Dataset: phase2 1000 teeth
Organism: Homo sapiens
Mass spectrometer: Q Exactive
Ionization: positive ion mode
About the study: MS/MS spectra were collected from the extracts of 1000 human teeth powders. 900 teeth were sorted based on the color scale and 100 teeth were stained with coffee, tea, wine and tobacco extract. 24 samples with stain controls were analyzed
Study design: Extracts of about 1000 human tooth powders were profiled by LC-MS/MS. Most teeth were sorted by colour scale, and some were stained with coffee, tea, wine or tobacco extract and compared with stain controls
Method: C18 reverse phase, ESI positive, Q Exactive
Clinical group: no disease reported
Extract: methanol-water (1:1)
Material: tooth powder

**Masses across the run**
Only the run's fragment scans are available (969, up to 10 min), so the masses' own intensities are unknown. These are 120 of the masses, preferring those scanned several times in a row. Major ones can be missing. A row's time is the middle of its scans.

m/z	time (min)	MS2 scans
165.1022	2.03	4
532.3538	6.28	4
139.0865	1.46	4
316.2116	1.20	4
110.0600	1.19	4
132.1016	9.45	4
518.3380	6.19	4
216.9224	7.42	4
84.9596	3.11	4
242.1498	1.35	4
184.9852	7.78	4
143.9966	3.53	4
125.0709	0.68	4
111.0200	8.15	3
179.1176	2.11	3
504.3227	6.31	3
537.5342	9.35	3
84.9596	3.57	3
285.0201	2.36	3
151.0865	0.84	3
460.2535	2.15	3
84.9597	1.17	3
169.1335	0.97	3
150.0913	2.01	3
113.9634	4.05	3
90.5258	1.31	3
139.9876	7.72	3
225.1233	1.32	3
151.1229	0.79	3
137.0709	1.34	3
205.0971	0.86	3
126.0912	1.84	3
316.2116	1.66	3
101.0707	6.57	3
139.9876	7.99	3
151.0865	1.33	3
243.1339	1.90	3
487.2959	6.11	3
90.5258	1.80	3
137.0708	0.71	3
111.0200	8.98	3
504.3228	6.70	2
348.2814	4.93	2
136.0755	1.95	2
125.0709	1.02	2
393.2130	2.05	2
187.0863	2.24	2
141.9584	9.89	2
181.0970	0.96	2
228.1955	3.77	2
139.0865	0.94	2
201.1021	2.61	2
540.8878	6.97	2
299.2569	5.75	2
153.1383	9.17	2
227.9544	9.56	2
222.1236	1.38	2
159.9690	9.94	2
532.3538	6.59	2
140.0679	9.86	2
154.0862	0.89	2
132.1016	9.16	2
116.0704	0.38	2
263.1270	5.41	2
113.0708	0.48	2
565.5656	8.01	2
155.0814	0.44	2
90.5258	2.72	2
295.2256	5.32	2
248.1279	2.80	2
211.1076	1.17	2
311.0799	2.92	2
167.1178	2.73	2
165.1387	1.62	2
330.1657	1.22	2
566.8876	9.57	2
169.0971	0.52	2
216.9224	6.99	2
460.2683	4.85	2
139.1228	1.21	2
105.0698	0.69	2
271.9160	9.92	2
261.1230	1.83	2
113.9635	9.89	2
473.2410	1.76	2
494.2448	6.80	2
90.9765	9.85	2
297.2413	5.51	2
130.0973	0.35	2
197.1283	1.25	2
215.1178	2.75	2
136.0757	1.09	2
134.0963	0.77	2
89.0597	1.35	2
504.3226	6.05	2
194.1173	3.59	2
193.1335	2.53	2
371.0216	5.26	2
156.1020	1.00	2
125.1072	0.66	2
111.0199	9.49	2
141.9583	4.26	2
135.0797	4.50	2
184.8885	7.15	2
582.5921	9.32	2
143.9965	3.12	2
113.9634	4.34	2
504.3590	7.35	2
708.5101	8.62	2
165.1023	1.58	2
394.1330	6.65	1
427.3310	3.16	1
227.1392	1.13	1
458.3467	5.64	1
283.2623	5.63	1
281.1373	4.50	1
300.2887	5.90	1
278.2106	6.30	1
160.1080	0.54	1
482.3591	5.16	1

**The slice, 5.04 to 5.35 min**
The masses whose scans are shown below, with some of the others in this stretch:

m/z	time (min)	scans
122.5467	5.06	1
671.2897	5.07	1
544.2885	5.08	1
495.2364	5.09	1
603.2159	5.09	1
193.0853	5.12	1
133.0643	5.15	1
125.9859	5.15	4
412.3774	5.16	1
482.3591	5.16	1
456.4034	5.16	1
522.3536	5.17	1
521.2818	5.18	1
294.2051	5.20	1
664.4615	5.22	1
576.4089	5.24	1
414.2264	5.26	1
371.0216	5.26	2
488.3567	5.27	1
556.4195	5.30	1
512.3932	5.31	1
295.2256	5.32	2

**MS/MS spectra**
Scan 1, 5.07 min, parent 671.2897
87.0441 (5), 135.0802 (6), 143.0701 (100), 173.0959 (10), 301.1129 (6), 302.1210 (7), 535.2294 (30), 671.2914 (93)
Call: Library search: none. Tentative formulas, best first: C32H47O15+, score 0.38. Small ions: 87.0441 C4H7O2+.

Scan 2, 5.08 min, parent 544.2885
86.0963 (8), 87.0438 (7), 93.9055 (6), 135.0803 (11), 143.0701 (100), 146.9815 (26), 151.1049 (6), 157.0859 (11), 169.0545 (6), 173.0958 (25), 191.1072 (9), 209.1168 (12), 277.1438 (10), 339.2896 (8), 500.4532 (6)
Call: C30H42NO8+; most likely C30H38O8 as [M+NH4]+. No structure assigned. Estimated probability 0.83. Class: Benzene and substituted derivatives.
Assigned peaks:
  277.1438 C16H21O4+
  209.1168 C12H17O3+
  191.1072 C12H15O2+
  173.0958 C12H13O+
  157.0859 C8H13O3+
  143.0701 C7H11O3+
  135.0803 C9H11O+
  87.0438 C4H7O2+

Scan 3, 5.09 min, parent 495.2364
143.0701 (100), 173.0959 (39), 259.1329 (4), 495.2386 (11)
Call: [M+H-H2O]+ of C29H36O8; best candidate, uncertain: C=C(C)C(=O)OCC(O)COc1ccc(C(C)(C)c2ccc(OCC(O)COC(=O)C(=C)C)cc2)cc1. Estimated probability 0.64. Class: Benzene and substituted derivatives.
Candidates, with the chance of each:
  0.64 C=C(C)C(=O)OCC(O)COc1ccc(C(C)(C)c2ccc(OCC(O)COC(=O)C(=C)C)cc2)cc1 as [M+H-H2O]+
  0.05 C=C(C)C(=O)OCC(O)COc1ccccc1C(CC)c1ccccc1OCC(O)COC(=O)C(=C)C as [M+H-H2O]+
  0.04 C=C(C)C(=O)OCC(O)COc1ccc(C(C)(C)c2ccccc2OCC(O)COC(=O)C(=C)C)cc1 as [M+H-H2O]+
  0.03 C=C(C)C(=O)OCC=COc1ccc(C(C)(C)c2ccc(OCC(O)COC(=O)C(=C)C)cc2)cc1 as [M+H]+ (in silico)
  0.03 C=C(C)C(=O)OCC(O)COc1ccc(C(CC)c2ccc(OCC(O)COC(=O)C(=C)C)cc2)cc1 as [M+H-H2O]+
  0.21 none of these
Assigned peaks:
  495.2386 C29H35O7+ precursor
  259.1329 C16H19O3+
  173.0959 C12H13O+
  143.0701 C7H11O3+

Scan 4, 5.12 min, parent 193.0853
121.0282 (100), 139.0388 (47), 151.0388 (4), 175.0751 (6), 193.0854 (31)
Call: Ion formula C11H13O3+; adduct and structure open. Estimated probability 1.00.
Assigned peaks:
  193.0854 C11H13O3+ precursor
  175.0751 C11H11O2+ (H2O lost)
  151.0388 C8H7O3+ (C3H6 lost)
  139.0388 C7H7O3+ (C4H6 lost)
  121.0282 C7H5O2+ (C4H8O lost)

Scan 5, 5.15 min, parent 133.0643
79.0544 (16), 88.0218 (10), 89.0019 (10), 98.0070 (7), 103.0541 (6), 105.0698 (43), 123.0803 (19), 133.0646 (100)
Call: Ion formula C9H9O+; adduct and structure open. Estimated probability 1.00. Class: Benzene and substituted derivatives.
Assigned peaks:
  133.0646 C9H9O+ precursor
  105.0698 C8H9+ (CO lost)
  103.0541 C8H7+ (CH2O lost)
  79.0544 C6H7+ (C3H2O lost)

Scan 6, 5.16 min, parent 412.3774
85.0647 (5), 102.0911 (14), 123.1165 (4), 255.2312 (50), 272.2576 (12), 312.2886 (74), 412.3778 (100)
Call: C25H50NO3+; most likely C25H49NO3 as [M+H]+. No structure assigned. Estimated probability 0.90. Class: Fatty Acyls.
Candidates for C25H49NO3 [M+H]+, with the chance of each:
  0.18 CCCCCCCCCCCCCC(=O)OCCN1C(C)(C)CC(O)CC1(C)C (in silico)
  0.82 none of these
Assigned peaks:
  412.3778 C25H50NO3+ precursor
  312.2886 C19H38NO2+ (C6H12O lost)
  272.2576 C16H34NO2+ (C9H16O lost)
  255.2312 C16H31O2+ (C9H19NO lost)
  123.1165 C9H15+
  102.0911 C5H12NO+
  85.0647 C5H9O+

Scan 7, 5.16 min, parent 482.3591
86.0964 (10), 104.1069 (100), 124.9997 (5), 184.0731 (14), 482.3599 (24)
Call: Probably LPC O-16:0, C24H52NO6P, as [M+H]+. Estimated probability 0.84.
Assigned peaks:
  482.3599 C24H53NO6P+ precursor
  184.0731 C5H15NO4P+
  124.9997 C2H6O4P+
  104.1069 C5H14NO+
  86.0964 C5H12N+

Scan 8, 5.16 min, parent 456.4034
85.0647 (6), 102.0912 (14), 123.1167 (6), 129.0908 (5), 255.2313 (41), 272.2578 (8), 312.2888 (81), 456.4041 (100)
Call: Ion formula C27H54NO4+; adduct and structure open. Estimated probability 0.99. Class: Fatty Acyls.
Assigned peaks:
  456.4041 C27H54NO4+ precursor
  312.2888 C19H38NO2+ (C8H16O2 lost)
  272.2578 C16H34NO2+ (C11H20O2 lost)
  255.2313 C16H31O2+
  129.0908 C7H13O2+
  123.1167 C9H15+
  102.0912 C5H12NO+
  85.0647 C5H9O+

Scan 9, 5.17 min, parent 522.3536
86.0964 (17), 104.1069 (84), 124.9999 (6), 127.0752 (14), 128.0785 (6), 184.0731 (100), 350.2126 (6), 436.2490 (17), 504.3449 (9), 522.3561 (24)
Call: Level 3: LPC 18:1 | C26H52NO7P | [M+H]+.
Assigned peaks:
  522.3561 C26H53NO7P+ precursor
  504.3449 C26H51NO6P+ (H2O lost)
  184.0731 C5H15NO4P+
  127.0752 C7H11O2+
  124.9999 C2H6O4P+
  104.1069 C5H14NO+
  86.0964 C5H12N+

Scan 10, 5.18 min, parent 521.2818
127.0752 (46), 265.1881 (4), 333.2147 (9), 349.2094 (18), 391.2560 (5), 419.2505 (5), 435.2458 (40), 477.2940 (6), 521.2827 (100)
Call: Tentatively C=C(C)C(=O)OCC(C)OC(=O)NCC(C)(C)CC(C)CCNC(=O)OCC(C)OC(=O)C(=C)C or a related isomer (C25H42N2O8, [M+Na]+). Estimated probability 0.50.
Assigned peaks:
  521.2827 C25H42N2NaO8+ precursor
  477.2940 C24H42N2NaO6+ (CO2 lost)
  419.2505 C21H36N2NaO5+ (C4H6O3 lost)
  265.1881 C13H26N2NaO2+
  127.0752 C7H11O2+

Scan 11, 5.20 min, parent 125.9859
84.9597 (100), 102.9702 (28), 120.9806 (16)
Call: Reads as calcium adduct ion (CaC3H4NO2+). Estimated probability 0.65.

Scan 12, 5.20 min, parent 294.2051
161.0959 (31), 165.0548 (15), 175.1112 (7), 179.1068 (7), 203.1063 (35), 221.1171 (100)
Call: Ion formula C17H28NO3+; adduct and structure open. Estimated probability 1.00. Class: Benzene and substituted derivatives.
Assigned peaks:
  221.1171 C13H17O3+ (C4H11N lost)
  179.1068 C11H15O2+ (C6H13NO lost)
  175.1112 C12H15O+ (C5H13NO2 lost)
  165.0548 C9H9O3+ (C8H19N lost)
  161.0959 C11H13O+ (C6H15NO2 lost)

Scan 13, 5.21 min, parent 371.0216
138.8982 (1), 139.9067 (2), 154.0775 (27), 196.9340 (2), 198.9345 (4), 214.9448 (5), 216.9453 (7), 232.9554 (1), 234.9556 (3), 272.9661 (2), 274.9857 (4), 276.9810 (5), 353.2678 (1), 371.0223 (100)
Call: Likely inorganic or metal-containing ion. Estimated probability 0.80.

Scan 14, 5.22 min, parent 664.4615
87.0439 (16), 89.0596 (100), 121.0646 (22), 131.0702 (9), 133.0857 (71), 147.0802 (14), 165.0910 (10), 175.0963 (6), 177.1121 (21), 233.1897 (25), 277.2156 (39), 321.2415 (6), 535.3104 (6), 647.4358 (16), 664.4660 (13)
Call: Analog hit: Nonoxynol-9 | CCCCCCCCCc1ccc(OCCOCCOCCOCCOCCOCCOCCOCCOCCO)cc1 | [M+NH4]+ | delta +30.0106 | +CH2O. (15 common, 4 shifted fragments) Ion C34H66NO11+, neutral C34H62O11. The scaffold is a hypothesis.
Assigned peaks:
  664.4660 C34H66NO11+ precursor
  647.4358 C34H63O11+ (NH3 lost)
  321.2415 C20H33O3+
  277.2156 C18H29O2+
  177.1121 C8H17O4+
  175.0963 C8H15O4+
  165.0910 C10H13O2+
  147.0802 C10H11O+
  133.0857 C6H13O3+
  131.0702 C6H11O3+
  121.0646 C8H9O+
  89.0596 C4H9O2+
  87.0439 C4H7O2+

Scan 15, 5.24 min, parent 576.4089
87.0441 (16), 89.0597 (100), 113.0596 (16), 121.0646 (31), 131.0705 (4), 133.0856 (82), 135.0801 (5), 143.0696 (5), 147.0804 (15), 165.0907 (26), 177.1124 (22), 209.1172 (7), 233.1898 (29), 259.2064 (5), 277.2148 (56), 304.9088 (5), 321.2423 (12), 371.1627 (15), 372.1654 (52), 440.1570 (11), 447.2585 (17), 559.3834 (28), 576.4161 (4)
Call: [M+NH4]+ of C30H54O9; best candidate, uncertain: Anapoe-X-114, CC(C)(C)CC(C)(C)c1ccc(OCCOCCOCCOCCOCCOCCOCCOCCO)cc1. Estimated probability 0.51.
Candidates for C30H54O9 [M+NH4]+, with the chance of each:
  0.51 Anapoe-X-114, CC(C)(C)CC(C)(C)c1ccc(OCCOCCOCCOCCOCCOCCOCCOCCO)cc1
  0.11 CCCCCCCCc1ccc(OCCOCCOCCOCCOCCOCCOCCOCCO)cc1
  0.38 none of these
Assigned peaks:
  576.4161 C30H58NO9+ precursor
  559.3834 C30H55O9+ (NH3 lost)
  447.2585 C22H39O9+ (C8H19N lost)
  277.2148 C18H29O2+
  259.2064 C18H27O+
  233.1898 C16H25O+
  209.1172 C12H17O3+
  177.1124 C8H17O4+
  165.0907 C10H13O2+
  147.0804 C10H11O+
  143.0696 C7H11O3+
  135.0801 C9H11O+
  133.0856 C6H13O3+
  131.0705 C6H11O3+
  121.0646 C8H9O+
  113.0596 C6H9O2+
  89.0597 C4H9O2+
  87.0441 C4H7O2+

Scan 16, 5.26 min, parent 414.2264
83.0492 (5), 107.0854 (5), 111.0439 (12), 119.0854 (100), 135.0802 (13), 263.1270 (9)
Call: C24H32NO5+; most likely C24H28O5 as [M+NH4]+. No structure assigned. Estimated probability 0.96.
Assigned peaks:
  263.1270 C15H19O4+ (C9H13NO lost)
  135.0802 C9H11O+
  119.0854 C9H11+
  111.0439 C6H7O2+
  107.0854 C8H11+
  83.0492 C5H7O+

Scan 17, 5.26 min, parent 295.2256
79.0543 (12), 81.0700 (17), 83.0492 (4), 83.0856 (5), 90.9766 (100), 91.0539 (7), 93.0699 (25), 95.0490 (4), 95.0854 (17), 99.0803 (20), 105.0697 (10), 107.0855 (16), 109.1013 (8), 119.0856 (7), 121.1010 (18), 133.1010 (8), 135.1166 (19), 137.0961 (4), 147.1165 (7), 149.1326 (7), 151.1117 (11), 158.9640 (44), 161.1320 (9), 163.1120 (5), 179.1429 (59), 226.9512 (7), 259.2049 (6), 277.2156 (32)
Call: C18H31O3+; most likely C18H30O3 as [M+H]+. No structure assigned. Estimated probability 0.80.
Assigned peaks:
  277.2156 C18H29O2+ (H2O lost)
  259.2049 C18H27O+ (2 H2O lost)
  179.1429 C12H19O+ (C6H12O2 lost)
  163.1120 C11H15O+ (C7H16O2 lost)
  161.1320 C12H17+ (C6H14O3 lost)
  151.1117 C10H15O+ (C8H16O2 lost)
  149.1326 C11H17+ (C7H14O3 lost)
  147.1165 C11H15+ (C7H16O3 lost)
  137.0961 C9H13O+ (C9H18O2 lost)
  135.1166 C10H15+ (C8H16O3 lost)
  133.1010 C10H13+ (C8H18O3 lost)
  121.1010 C9H13+ (C9H18O3 lost)
  119.0856 C9H11+ (C9H20O3 lost)
  109.1013 C8H13+ (C10H18O3 lost)
  107.0855 C8H11+ (C10H20O3 lost)
  105.0697 C8H9+ (C10H22O3 lost)
  99.0803 C6H11O+ (C12H20O2 lost)
  95.0854 C7H11+
  95.0490 C6H7O+
  93.0699 C7H9+
  91.0539 C7H7+
  83.0856 C6H11+
  83.0492 C5H7O+
  81.0700 C6H9+
  79.0543 C6H7+

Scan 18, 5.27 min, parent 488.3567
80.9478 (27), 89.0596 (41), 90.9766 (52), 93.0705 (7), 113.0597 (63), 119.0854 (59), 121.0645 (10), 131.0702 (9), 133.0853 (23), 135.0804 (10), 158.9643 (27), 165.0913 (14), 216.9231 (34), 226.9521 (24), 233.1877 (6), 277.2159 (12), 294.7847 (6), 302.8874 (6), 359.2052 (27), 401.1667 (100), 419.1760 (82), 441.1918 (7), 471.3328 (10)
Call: Ion formula C26H50NO7+; adduct and structure open. Much of the strong signal is not assigned to this ion.

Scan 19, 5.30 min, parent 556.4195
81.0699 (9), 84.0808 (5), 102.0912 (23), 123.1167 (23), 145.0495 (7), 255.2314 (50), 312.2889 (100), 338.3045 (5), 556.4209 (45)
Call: C31H58NO7+; most likely C31H57NO7 as [M+H]+. No structure assigned. Estimated probability 0.80.
Candidates for C31H57NO7 [M+H]+, with the chance of each:
  0.18 CCCCCCCCCCCCCC(=O)OCCN1C(C)(C)CC(OC(=O)CCC(=O)OCCO)CC1(C)C (in silico)
  0.82 none of these
Assigned peaks:
  556.4209 C31H58NO7+ precursor
  338.3045 C21H40NO2+
  312.2889 C19H38NO2+
  255.2314 C16H31O2+
  145.0495 C6H9O4+
  123.1167 C9H15+
  102.0912 C5H12NO+
  84.0808 C5H10N+
  81.0699 C6H9+

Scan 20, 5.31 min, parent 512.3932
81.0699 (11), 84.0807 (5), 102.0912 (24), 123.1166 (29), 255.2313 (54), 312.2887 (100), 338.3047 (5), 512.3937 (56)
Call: C29H54NO6+; most likely C29H53NO6 as [M+H]+. No structure assigned. Estimated probability 0.77.
Candidates for C29H53NO6 [M+H]+, with the chance of each:
  0.17 CCCCCCCCCCCCCC(=O)OCCN1C(C)(C)CC(OC(=O)CCC(=O)O)CC1(C)C (in silico)
  0.83 none of these
Assigned peaks:
  512.3937 C29H54NO6+ precursor
  338.3047 C21H40NO2+ (C8H14O4 lost)
  312.2887 C19H38NO2+
  255.2313 C16H31O2+
  123.1166 C9H15+
  102.0912 C5H12NO+
  84.0807 C5H10N+
  81.0699 C6H9+

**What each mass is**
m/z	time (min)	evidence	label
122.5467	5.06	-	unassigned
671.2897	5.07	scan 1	unassigned
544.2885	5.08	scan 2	probably C30H38O8 [M+NH4]+
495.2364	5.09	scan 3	tentatively C=C(C)C(=O)OCC(O)COc1ccc(C(C)(C)c2ccc(OCC(O)COC(=O)C(=C)C)cc2)cc1, C29H36O8 [M+H-H2O]+, usually a lab contaminant
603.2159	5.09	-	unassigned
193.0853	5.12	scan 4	C11H13O3+
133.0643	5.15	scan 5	C9H9O+
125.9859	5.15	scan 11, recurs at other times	probably a calcium adduct ion (perhaps background, or a peak's tail)
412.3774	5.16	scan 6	probably C25H49NO3 [M+H]+
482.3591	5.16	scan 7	likely LPC O-16:0, C24H52NO6P [M+H]+
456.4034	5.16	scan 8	C27H54NO4+
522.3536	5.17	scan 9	LPC 18:1, C26H52NO7P [M+H]+
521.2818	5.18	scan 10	tentatively C=C(C)C(=O)OCC(C)OC(=O)NCC(C)(C)CC(C)CCNC(=O)OCC(C)OC(=O)C(=C)C or an isomer, C25H42N2O8 [M+Na]+
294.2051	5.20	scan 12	C17H28NO3+
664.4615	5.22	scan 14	probably C34H62O11 [M+NH4]+
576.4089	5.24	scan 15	tentatively Anapoe-X-114, C30H54O9 [M+NH4]+, usually a lab contaminant
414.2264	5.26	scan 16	probably C24H28O5 [M+NH4]+
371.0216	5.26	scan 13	probably an inorganic or metal-containing ion
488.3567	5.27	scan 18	probably C26H50NO7+ (the spectrum may be mixed)
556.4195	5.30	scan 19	probably C31H57NO7 [M+H]+
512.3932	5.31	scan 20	probably C29H53NO6 [M+H]+
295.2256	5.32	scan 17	probably C18H30O3 [M+H]+